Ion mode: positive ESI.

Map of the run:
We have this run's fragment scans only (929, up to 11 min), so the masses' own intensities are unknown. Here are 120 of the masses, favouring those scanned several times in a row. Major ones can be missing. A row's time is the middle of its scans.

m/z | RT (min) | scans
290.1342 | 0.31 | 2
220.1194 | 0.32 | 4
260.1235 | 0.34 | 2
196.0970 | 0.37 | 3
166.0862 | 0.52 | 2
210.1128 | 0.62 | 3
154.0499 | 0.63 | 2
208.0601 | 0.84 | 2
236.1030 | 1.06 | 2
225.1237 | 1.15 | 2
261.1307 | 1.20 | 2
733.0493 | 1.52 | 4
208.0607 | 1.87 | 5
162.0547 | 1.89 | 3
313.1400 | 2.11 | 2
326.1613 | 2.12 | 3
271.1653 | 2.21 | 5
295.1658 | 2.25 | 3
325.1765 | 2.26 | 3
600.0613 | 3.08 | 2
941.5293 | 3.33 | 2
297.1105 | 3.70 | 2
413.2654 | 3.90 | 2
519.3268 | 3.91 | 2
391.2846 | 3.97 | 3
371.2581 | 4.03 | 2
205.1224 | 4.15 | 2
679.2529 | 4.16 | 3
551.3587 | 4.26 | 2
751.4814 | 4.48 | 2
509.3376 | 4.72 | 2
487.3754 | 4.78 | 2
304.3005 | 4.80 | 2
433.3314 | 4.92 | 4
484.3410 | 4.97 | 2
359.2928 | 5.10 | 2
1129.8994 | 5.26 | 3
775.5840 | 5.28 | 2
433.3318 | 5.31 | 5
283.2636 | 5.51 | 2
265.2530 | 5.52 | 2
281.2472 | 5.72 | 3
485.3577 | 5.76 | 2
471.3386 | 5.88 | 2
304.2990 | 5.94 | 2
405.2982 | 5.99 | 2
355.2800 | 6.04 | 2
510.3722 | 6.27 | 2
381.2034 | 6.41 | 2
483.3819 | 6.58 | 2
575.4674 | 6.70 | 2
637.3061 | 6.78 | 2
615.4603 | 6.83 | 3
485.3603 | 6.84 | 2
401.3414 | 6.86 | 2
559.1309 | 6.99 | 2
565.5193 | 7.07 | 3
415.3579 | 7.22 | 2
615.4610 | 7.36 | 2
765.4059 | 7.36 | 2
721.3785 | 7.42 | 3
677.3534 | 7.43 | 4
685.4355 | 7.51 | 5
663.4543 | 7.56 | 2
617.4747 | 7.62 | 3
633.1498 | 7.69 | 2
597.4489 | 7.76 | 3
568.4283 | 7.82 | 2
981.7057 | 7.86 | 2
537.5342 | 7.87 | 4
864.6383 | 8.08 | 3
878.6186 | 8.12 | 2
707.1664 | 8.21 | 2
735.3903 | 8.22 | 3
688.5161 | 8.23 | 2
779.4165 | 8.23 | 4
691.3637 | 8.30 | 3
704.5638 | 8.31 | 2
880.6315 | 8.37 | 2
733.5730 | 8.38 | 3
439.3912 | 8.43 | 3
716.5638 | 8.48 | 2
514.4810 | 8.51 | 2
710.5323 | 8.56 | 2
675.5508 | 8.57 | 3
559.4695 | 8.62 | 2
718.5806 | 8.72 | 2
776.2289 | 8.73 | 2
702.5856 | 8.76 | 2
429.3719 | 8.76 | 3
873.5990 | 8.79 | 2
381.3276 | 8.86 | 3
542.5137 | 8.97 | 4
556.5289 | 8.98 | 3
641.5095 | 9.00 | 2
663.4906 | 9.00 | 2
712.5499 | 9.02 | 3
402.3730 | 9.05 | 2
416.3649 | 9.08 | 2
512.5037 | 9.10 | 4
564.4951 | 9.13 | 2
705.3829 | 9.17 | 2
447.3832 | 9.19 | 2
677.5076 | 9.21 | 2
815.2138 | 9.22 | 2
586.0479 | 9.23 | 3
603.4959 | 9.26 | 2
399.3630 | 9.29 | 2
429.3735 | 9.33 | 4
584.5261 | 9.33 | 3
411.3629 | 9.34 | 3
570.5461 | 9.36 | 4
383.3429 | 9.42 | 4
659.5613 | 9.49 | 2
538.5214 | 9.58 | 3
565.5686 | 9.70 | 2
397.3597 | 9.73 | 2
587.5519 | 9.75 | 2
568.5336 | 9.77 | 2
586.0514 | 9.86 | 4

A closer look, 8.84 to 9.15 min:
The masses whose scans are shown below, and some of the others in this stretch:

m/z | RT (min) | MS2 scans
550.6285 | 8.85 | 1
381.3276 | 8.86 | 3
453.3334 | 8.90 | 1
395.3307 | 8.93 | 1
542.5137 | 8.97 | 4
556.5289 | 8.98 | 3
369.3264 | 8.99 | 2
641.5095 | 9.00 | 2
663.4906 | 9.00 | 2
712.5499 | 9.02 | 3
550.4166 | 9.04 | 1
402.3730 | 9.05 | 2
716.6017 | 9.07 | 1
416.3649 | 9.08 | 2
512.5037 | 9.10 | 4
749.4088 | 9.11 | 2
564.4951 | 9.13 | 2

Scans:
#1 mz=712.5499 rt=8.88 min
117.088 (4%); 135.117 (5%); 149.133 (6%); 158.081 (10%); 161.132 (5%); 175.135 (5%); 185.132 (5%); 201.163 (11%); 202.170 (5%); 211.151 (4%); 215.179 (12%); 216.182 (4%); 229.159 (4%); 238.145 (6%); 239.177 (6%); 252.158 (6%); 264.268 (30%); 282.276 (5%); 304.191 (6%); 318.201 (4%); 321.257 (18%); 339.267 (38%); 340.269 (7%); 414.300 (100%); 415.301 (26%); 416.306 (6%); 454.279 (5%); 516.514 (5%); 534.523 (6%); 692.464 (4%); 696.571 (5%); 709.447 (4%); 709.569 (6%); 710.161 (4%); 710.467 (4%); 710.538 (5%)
Ion C44H74NO6+, likely [M+H]+ of C44H73NO6; structure open.
Chance of each structure for C44H73NO6 [M+H]+: CCCCCC=CCC=CCCCCCCCC(=O)OC1CCC2(C)C(CCC3C2CC(O)C2(C)C(C(C)CCC(=O)NCC(=O)O)CCC32)C1 0.47; CCCCCC=CCC=CCCCCCCCC(=O)OC1CCC2(C)C(C1)CC(O)C1C2CCC2(C)C(C(C)CCC(=O)NCC(=O)O)CCC12 (in silico) 0.05; something else 0.48
Assigned peaks: 135.117 = C10H15+; 149.133 = C11H17+; 158.081 = C7H12NO3+; 161.132 = C12H17+; 185.132 = C14H17+; 201.163 = C15H21+; 215.179 = C16H23+; 229.159 = C16H21O+; 238.145 = C13H20NO3+; 264.268 = C18H34N+; 304.191 = C18H26NO3+; 321.257 = C24H33+; 339.267 = C24H35O+; 414.300 = C26H40NO3+; 516.514 = C35H66NO+ (C9H8O5 lost); 534.523 = C35H68NO2+ (C9H6O4 lost)

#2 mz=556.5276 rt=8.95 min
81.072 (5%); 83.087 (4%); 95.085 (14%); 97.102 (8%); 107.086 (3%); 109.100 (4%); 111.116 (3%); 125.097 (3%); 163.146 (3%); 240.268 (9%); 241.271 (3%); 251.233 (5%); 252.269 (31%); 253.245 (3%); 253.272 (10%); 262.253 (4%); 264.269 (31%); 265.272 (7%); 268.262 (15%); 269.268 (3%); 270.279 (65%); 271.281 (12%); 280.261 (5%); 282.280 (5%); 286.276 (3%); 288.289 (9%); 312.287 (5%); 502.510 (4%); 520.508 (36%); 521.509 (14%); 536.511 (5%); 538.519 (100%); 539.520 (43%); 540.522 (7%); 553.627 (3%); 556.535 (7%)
Ion C34H70NO4+, likely [M+H]+ of C34H69NO4; structure open. Class: Sphingolipids.
Assigned peaks: 95.085 = C7H11+; 97.102 = C7H13+; 109.100 = C8H13+; 240.268 = C16H34N+; 252.269 = C17H34N+; 262.253 = C18H32N+; 264.269 = C18H34N+; 268.262 = C17H34NO+; 270.279 = C17H36NO+; 282.280 = C18H36NO+; 288.289 = C17H38NO2+; 312.287 = C19H38NO2+; 520.508 = C34H66NO2+ (2 H2O lost); 538.519 = C34H68NO3+ (H2O lost); 556.535 = C34H70NO4+ (precursor)

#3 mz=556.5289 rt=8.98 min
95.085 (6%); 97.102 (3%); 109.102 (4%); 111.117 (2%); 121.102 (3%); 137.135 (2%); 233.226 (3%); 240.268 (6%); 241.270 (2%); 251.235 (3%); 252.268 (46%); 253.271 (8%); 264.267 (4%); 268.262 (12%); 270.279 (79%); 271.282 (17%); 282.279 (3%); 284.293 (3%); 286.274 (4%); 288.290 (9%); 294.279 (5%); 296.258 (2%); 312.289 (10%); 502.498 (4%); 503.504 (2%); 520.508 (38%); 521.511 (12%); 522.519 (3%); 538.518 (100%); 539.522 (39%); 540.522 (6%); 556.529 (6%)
Ion C34H70NO4+, likely [M+H]+ of C34H69NO4; structure open. Class: Sphingolipids.
Assigned peaks: 95.085 = C7H11+; 109.102 = C8H13+; 240.268 = C16H34N+; 252.268 = C17H34N+; 268.262 = C17H34NO+; 270.279 = C17H36NO+; 288.290 = C17H38NO2+; 294.279 = C19H36NO+; 312.289 = C19H38NO2+; 502.498 = C34H64NO+ (3 H2O lost); 520.508 = C34H66NO2+ (2 H2O lost); 538.518 = C34H68NO3+ (H2O lost); 556.529 = C34H70NO4+ (precursor)

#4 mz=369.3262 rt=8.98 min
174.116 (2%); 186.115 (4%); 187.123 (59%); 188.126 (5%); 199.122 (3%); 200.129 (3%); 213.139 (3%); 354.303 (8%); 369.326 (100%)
Ion formula probably C25H41N2+.
Assigned peaks: 187.123 = C12H15N2+ (C13H26 lost); 199.122 = C13H15N2+ (C12H26 lost); 213.139 = C14H17N2+ (C11H24 lost); 369.326 = C25H41N2+ (precursor)

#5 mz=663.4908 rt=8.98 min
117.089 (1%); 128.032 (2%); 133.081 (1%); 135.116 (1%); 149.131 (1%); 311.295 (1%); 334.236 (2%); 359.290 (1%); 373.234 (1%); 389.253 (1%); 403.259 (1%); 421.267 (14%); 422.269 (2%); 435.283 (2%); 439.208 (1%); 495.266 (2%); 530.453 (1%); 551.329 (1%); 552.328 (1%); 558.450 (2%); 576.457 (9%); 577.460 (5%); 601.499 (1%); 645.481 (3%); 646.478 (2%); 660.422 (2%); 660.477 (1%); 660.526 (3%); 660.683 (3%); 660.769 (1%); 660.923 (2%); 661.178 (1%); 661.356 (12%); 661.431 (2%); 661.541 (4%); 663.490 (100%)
Ion formula probably C36H68N2NaO7+.
Chance of each structure for C36H68N2O7 [M+Na]+: CC(C)CCCCCCCCCCCC(=O)OC(CCCCCCCCCCC(C)C)CC(=O)NCC(=O)NC(CO)C(=O)O 0.40; something else 0.60
Assigned peaks: 128.032 = C3H7NNaO3+; 311.295 = C20H39O2+; 403.259 = C21H36N2NaO4+; 421.267 = C21H38N2NaO5+; 435.283 = C22H40N2NaO5+; 576.457 = C33H63NNaO5+ (C3H5NO2 lost); 645.481 = C36H66N2NaO6+ (H2O lost); 663.490 = C36H68N2NaO7+ (precursor)

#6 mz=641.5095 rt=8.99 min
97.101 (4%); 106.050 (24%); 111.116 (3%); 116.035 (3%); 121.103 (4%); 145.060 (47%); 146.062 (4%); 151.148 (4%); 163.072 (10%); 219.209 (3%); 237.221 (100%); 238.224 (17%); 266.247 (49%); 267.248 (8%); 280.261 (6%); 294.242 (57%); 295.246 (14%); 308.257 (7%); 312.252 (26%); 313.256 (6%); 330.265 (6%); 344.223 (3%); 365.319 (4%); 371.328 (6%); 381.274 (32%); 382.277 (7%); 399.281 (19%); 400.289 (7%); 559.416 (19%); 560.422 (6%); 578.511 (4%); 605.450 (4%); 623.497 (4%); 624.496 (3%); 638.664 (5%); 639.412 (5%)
Ion C36H69N2O7+, likely [M+H]+ of C36H68N2O7; structure open. Class: Carboxylic acids and derivatives.
Chance of each structure for C36H68N2O7 [M+H]+: Topostin D (D640), CCCCCCCCCCCCCC(CC(=O)NCC(=O)NC(CO)C(=O)O)OC(=O)CCCCCCCCCCCC(C)C 0.21; CC(C)CCCCCCCCCCCC(=O)OC(CCCCCCCCCCC(C)C)CC(=O)NCC(=O)NC(CO)C(=O)O 0.20; NAGlySer 15:0/16:0, CCCCCCCCCCCCCCC(=O)OC(CCCCCCCC)CCCCCCC(=O)NCC(=O)NC(CO)C(=O)O 0.13; something else 0.46
Assigned peaks: 97.101 = C7H13+; 106.050 = C3H8NO3+; 145.060 = C5H9N2O3+; 163.072 = C5H11N2O4+; 237.221 = C16H29O+; 266.247 = C17H32NO+; 280.261 = C18H34NO+; 294.242 = C18H32NO2+; 308.257 = C19H34NO2+; 312.252 = C18H34NO3+; 330.265 = C18H36NO4+; 371.328 = C21H43N2O3+; 381.274 = C21H37N2O4+; 623.497 = C36H67N2O6+ (H2O lost)

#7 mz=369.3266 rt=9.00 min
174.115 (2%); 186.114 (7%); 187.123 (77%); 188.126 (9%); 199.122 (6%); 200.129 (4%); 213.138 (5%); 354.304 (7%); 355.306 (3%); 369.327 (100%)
Ion formula probably C25H41N2+.
Assigned peaks: 187.123 = C12H15N2+ (C13H26 lost); 199.122 = C13H15N2+ (C12H26 lost); 213.138 = C14H17N2+ (C11H24 lost); 369.327 = C25H41N2+ (precursor)

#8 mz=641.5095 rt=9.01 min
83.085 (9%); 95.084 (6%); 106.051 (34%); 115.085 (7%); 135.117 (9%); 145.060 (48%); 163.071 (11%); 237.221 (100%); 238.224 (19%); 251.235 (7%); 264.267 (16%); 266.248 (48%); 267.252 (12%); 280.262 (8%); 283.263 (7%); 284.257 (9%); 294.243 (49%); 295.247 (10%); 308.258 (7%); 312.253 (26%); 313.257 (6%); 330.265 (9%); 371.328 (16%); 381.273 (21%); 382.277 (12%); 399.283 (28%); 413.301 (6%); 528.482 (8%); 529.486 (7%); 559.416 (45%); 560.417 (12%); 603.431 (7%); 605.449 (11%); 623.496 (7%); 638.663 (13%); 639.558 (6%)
Ion C36H69N2O7+, likely [M+H]+ of C36H68N2O7; structure open. Class: Carboxylic acids and derivatives.
Chance of each structure for C36H68N2O7 [M+H]+: CC(C)CCCCCCCCCCCC(=O)OC(CCCCCCCCCCC(C)C)CC(=O)NCC(=O)NC(CO)C(=O)O 0.09; Topostin D (D640), CCCCCCCCCCCCCC(CC(=O)NCC(=O)NC(CO)C(=O)O)OC(=O)CCCCCCCCCCCC(C)C 0.09; NAGlySer 15:0/16:0, CCCCCCCCCCCCCCC(=O)OC(CCCCCCCC)CCCCCCC(=O)NCC(=O)NC(CO)C(=O)O 0.05; something else 0.77
Assigned peaks: 83.085 = C6H11+; 95.084 = C7H11+; 106.051 = C3H8NO3+; 115.085 = C5H11N2O+; 135.117 = C10H15+; 145.060 = C5H9N2O3+; 163.071 = C5H11N2O4+; 237.221 = C16H29O+; 264.267 = C18H34N+; 266.248 = C17H32NO+; 280.262 = C18H34NO+; 283.263 = C18H35O2+; 284.257 = C17H34NO2+; 294.243 = C18H32NO2+; 308.258 = C19H34NO2+; 312.253 = C18H34NO3+; 330.265 = C18H36NO4+; 371.328 = C21H43N2O3+; 381.273 = C21H37N2O4+; 382.277 = C18H40NO7+; 399.283 = C21H39N2O5+; 413.301 = C22H41N2O5+; 528.482 = C35H62NO2+; 623.496 = C36H67N2O6+ (H2O lost)

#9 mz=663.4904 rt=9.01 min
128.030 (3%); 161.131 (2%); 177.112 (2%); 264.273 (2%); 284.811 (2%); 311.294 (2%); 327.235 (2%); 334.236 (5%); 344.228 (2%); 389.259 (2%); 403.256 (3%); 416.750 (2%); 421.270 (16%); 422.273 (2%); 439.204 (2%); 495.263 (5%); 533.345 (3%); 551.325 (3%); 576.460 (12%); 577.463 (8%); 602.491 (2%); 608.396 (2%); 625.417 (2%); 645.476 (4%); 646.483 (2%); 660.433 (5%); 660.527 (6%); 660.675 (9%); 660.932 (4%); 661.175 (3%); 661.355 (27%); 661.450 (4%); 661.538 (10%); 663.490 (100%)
Appears at about the same time as scan 6, and the two masses fit one molecule, C36H68N2O7, as [M+H]+ there and [M+Na]+ here. So this ion is probably C36H68N2NaO7+.

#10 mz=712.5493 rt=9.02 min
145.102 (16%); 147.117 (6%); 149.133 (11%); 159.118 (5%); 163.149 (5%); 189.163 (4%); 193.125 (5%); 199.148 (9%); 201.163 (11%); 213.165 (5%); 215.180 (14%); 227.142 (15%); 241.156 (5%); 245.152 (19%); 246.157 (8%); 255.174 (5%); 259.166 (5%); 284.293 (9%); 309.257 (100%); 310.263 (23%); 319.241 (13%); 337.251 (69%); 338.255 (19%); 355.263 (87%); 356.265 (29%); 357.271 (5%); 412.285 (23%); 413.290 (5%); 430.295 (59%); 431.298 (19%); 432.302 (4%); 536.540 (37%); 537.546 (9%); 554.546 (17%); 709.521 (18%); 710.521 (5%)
Ion C44H74NO6+, likely [M+H]+ of C44H73NO6; structure open. Class: Steroids and steroid derivatives.
Chance of each structure for C44H73NO6 [M+H]+: CCCCCCCCC=CCCCCCCCC(=O)OC1CCC2(C)C(CCC3C2CC(=O)C2(C)C(C(C)CCC(=O)NCC(=O)O)CCC32)C1 (in silico) 0.16; something else 0.84
Assigned peaks: 145.102 = C11H13+; 147.117 = C11H15+; 149.133 = C11H17+; 159.118 = C12H15+; 163.149 = C12H19+; 189.163 = C14H21+; 199.148 = C15H19+; 201.163 = C15H21+; 213.165 = C16H21+; 215.180 = C16H23+; 227.142 = C16H19O+; 245.152 = C16H21O2+; 255.174 = C18H23O+; 284.293 = C18H38NO+; 309.257 = C23H33+; 319.241 = C24H31+; 337.251 = C24H33O+; 355.263 = C24H35O2+; 412.285 = C26H38NO3+; 430.295 = C26H40NO4+

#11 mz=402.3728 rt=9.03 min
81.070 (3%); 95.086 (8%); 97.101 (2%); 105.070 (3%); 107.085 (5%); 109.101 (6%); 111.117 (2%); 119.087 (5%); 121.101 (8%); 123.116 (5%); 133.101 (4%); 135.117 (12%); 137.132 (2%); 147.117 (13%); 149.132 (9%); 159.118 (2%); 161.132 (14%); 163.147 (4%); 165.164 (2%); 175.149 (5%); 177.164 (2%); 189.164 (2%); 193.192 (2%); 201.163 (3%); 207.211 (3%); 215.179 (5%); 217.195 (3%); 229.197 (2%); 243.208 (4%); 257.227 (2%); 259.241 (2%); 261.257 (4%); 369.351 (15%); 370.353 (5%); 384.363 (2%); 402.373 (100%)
Ion C27H48NO+, likely [M+H]+ of C27H47NO; structure open. Class: Steroids and steroid derivatives.
Chance of each structure for C27H47NO [M+H]+: CC(C)CCCC(C)C1CCC2C3CC=C4CC(NO)CCC4(C)C3CCC12C 0.28; CNC(C)CCCC(C)C1CCC2C3CC=C4CC(O)CCC4(C)C3CCC12C 0.06; CC(C)CCCC(C)C1CCC2C3CC=C4CC(ON)CCC4(C)C3CCC12C 0.05; CC(C)CCCC(C)C1CCC2C3CC(=NO)C4CCCCC4(C)C3CCC12C 0.04; something else 0.57
Assigned peaks: 81.070 = C6H9+; 95.086 = C7H11+; 97.101 = C7H13+; 105.070 = C8H9+; 107.085 = C8H11+; 109.101 = C8H13+; 111.117 = C8H15+; 119.087 = C9H11+; 121.101 = C9H13+; 123.116 = C9H15+; 133.101 = C10H13+; 135.117 = C10H15+; 137.132 = C10H17+; 147.117 = C11H15+; 149.132 = C11H17+; 159.118 = C12H15+; 161.132 = C12H17+; 163.147 = C12H19+; 165.164 = C12H21+; 175.149 = C13H19+; 177.164 = C13H21+; 189.164 = C14H21+; 201.163 = C15H21+; 207.211 = C15H27+ (C12H21NO lost); 215.179 = C16H23+ (C11H25NO lost); 217.195 = C16H25+ (C11H23NO lost); 257.227 = C19H29+ (C8H19NO lost); 259.241 = C19H31+ (C8H17NO lost); 261.257 = C19H33+ (C8H15NO lost); 384.363 = C27H46N+ (H2O lost); 402.373 = C27H48NO+ (precursor)

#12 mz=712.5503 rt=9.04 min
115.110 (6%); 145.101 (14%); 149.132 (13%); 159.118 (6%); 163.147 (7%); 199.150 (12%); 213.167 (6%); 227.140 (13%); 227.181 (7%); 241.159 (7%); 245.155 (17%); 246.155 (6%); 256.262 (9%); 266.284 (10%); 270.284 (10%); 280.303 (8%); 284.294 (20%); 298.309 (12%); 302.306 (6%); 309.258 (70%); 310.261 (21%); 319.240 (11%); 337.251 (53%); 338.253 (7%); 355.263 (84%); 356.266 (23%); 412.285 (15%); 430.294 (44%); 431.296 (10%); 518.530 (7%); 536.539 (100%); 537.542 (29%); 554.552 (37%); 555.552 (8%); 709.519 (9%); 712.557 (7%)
Ion C44H74NO6+, likely [M+H]+ of C44H73NO6; structure open.
Chance of each structure for C44H73NO6 [M+H]+: CCCCCCCCC=CCCCCCCCC(=O)OC1CCC2(C)C(CCC3C2CC(=O)C2(C)C(C(C)CCC(=O)NCC(=O)O)CCC32)C1 (in silico) 0.16; something else 0.84
Assigned peaks: 145.101 = C11H13+; 149.132 = C11H17+; 159.118 = C12H15+; 163.147 = C12H19+; 227.181 = C17H23+; 241.159 = C17H21O+; 245.155 = C16H21O2+; 256.262 = C16H34NO+; 266.284 = C18H36N+; 284.294 = C18H38NO+; 298.309 = C19H40NO+; 302.306 = C18H40NO2+; 309.258 = C23H33+; 319.240 = C24H31+; 337.251 = C24H33O+; 355.263 = C24H35O2+; 412.285 = C26H38NO3+; 430.294 = C26H40NO4+; 518.530 = C35H68NO+ (C9H6O5 lost); 555.552 = C39H71O+ (C5H3NO5 lost); 712.557 = C44H74NO6+ (precursor)

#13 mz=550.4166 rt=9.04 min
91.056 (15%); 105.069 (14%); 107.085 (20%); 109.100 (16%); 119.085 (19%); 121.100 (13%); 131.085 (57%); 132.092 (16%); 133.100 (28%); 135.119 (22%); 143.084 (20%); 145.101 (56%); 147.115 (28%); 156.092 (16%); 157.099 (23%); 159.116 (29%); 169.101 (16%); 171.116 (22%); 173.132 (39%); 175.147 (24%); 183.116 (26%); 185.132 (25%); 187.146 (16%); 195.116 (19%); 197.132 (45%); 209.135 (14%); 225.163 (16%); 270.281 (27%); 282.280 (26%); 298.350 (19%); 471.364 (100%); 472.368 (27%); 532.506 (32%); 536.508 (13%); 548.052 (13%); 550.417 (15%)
By mass alone: 169.101 C13H13+, 145.101 C11H13+, 119.085 C9H11+. Formula: undetermined. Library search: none.

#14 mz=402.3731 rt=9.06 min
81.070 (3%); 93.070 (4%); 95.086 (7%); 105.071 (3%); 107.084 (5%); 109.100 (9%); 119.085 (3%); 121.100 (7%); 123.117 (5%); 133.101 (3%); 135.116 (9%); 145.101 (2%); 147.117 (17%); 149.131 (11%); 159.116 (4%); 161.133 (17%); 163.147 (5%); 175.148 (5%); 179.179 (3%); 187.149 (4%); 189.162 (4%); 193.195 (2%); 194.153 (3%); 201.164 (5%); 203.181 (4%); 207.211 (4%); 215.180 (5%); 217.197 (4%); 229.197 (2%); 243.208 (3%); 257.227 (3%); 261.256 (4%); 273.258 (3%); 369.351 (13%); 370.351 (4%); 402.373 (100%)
Ion C27H48NO+, likely [M+H]+ of C27H47NO; structure open. Class: Steroids and steroid derivatives. A better scan would help confirm this.
Chance of each structure for C27H47NO [M+H]+: CC(C)CCCC(C)C1CCC2C3CC=C4CC(NO)CCC4(C)C3CCC12C 0.25; CNC(C)CCCC(C)C1CCC2C3CC=C4CC(O)CCC4(C)C3CCC12C 0.06; CC(C)CCCC(C)C1CCC2C3CC=C4CC(ON)CCC4(C)C3CCC12C 0.04; CC(C)CCCC(C)C1CCC2C3CC(=NO)C4CCCCC4(C)C3CCC12C 0.03; something else 0.62
Assigned peaks: 81.070 = C6H9+; 93.070 = C7H9+; 95.086 = C7H11+; 105.071 = C8H9+; 107.084 = C8H11+; 109.100 = C8H13+; 119.085 = C9H11+; 121.100 = C9H13+; 123.117 = C9H15+; 133.101 = C10H13+; 135.116 = C10H15+; 145.101 = C11H13+; 147.117 = C11H15+; 149.131 = C11H17+; 159.116 = C12H15+; 161.133 = C12H17+; 163.147 = C12H19+; 175.148 = C13H19+; 179.179 = C13H23+; 187.149 = C14H19+; 189.162 = C14H21+; 193.195 = C14H25+; 194.153 = C12H20NO+; 201.164 = C15H21+; 203.181 = C15H23+ (C12H25NO lost); 207.211 = C15H27+ (C12H21NO lost); 215.180 = C16H23+ (C11H25NO lost); 217.197 = C16H25+ (C11H23NO lost); 257.227 = C19H29+ (C8H19NO lost); 261.256 = C19H33+ (C8H15NO lost); 273.258 = C20H33+ (C7H15NO lost); 402.373 = C27H48NO+ (precursor)

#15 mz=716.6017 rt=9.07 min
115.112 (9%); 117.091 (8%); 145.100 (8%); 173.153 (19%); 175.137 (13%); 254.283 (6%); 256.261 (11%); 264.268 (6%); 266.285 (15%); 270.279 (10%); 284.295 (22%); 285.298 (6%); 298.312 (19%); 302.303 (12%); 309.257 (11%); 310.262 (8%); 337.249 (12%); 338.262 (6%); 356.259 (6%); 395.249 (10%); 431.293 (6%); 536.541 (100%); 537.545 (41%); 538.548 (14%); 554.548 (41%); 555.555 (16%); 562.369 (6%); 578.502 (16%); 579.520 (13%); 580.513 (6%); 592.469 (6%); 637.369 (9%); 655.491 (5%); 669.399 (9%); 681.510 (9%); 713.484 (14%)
Likely the lipid HexCer 35:0;O2 (C41H81NO8, [M+H]+).
Assigned peaks: 115.112 = C7H15O+; 117.091 = C6H13O2+; 145.100 = C11H13+; 173.153 = C10H21O2+; 254.283 = C17H36N+; 264.268 = C18H34N+; 266.285 = C18H36N+; 270.279 = C17H36NO+; 284.295 = C18H38NO+; 298.312 = C19H40NO+; 309.257 = C23H33+; 356.259 = C23H34NO2+; 536.541 = C35H70NO2+ (C6H12O6 lost); 554.548 = C35H72NO3+ (C6H10O5 lost); 578.502 = C32H68NO7+ (C9H14O lost)

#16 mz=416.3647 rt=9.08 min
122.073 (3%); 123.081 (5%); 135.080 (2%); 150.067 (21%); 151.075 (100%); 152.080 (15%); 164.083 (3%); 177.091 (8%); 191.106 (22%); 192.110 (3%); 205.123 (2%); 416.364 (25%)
Ranked ion formulas (unconfirmed): C24H51NO2P+, score 0.43; C26H46N3O+, score 0.19. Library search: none.

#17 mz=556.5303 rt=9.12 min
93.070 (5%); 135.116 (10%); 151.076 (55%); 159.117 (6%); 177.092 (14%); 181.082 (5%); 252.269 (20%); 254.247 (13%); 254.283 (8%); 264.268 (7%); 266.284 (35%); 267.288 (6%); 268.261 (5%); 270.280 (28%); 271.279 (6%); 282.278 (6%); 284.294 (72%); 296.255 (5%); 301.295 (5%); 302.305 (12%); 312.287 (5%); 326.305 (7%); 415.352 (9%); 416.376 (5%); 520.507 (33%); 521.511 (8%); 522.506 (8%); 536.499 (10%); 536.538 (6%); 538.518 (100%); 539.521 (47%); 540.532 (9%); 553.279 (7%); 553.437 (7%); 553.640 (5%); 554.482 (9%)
Ion C34H70NO4+, likely [M+H]+ of C34H69NO4; structure open. Class: Sphingolipids.
Assigned peaks: 93.070 = C7H9+; 135.116 = C10H15+; 151.076 = C9H11O2+; 159.117 = C12H15+; 252.269 = C17H34N+; 254.247 = C16H32NO+; 254.283 = C17H36N+; 264.268 = C18H34N+; 266.284 = C18H36N+; 270.280 = C17H36NO+; 282.278 = C18H36NO+; 284.294 = C18H38NO+; 302.305 = C18H40NO2+; 312.287 = C19H38NO2+; 326.305 = C20H40NO2+; 416.376 = C24H50NO4+ (C10H20 lost); 520.507 = C34H66NO2+ (2 H2O lost); 538.518 = C34H68NO3+ (H2O lost)

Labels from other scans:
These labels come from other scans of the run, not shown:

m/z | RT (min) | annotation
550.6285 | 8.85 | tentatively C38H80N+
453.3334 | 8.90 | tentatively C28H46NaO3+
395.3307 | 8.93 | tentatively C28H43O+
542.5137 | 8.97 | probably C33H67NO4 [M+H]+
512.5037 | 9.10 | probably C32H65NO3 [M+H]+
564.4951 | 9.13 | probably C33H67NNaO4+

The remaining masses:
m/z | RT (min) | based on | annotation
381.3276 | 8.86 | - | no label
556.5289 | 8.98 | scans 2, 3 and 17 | probably C34H69NO4 [M+H]+
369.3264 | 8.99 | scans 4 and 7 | tentatively C25H41N2+
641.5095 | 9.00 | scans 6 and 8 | probably C36H68N2O7 [M+H]+
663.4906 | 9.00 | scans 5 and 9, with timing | probably [M+Na]+ of the molecule that gives 641.5095 (C36H68N2O7)
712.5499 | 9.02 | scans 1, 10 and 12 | probably C44H73NO6 [M+H]+
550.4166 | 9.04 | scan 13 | no label
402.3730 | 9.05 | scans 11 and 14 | probably C27H47NO [M+H]+
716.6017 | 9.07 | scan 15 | likely HexCer 35:0;O2, C41H81NO8 [M+H]+
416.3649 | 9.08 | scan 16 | no label
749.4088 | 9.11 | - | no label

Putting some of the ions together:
- At 9.00 min, 2 masses probably come from one molecule, C36H68N2O7: 641.5095 [M+H]+ and 663.4906 [M+Na]+.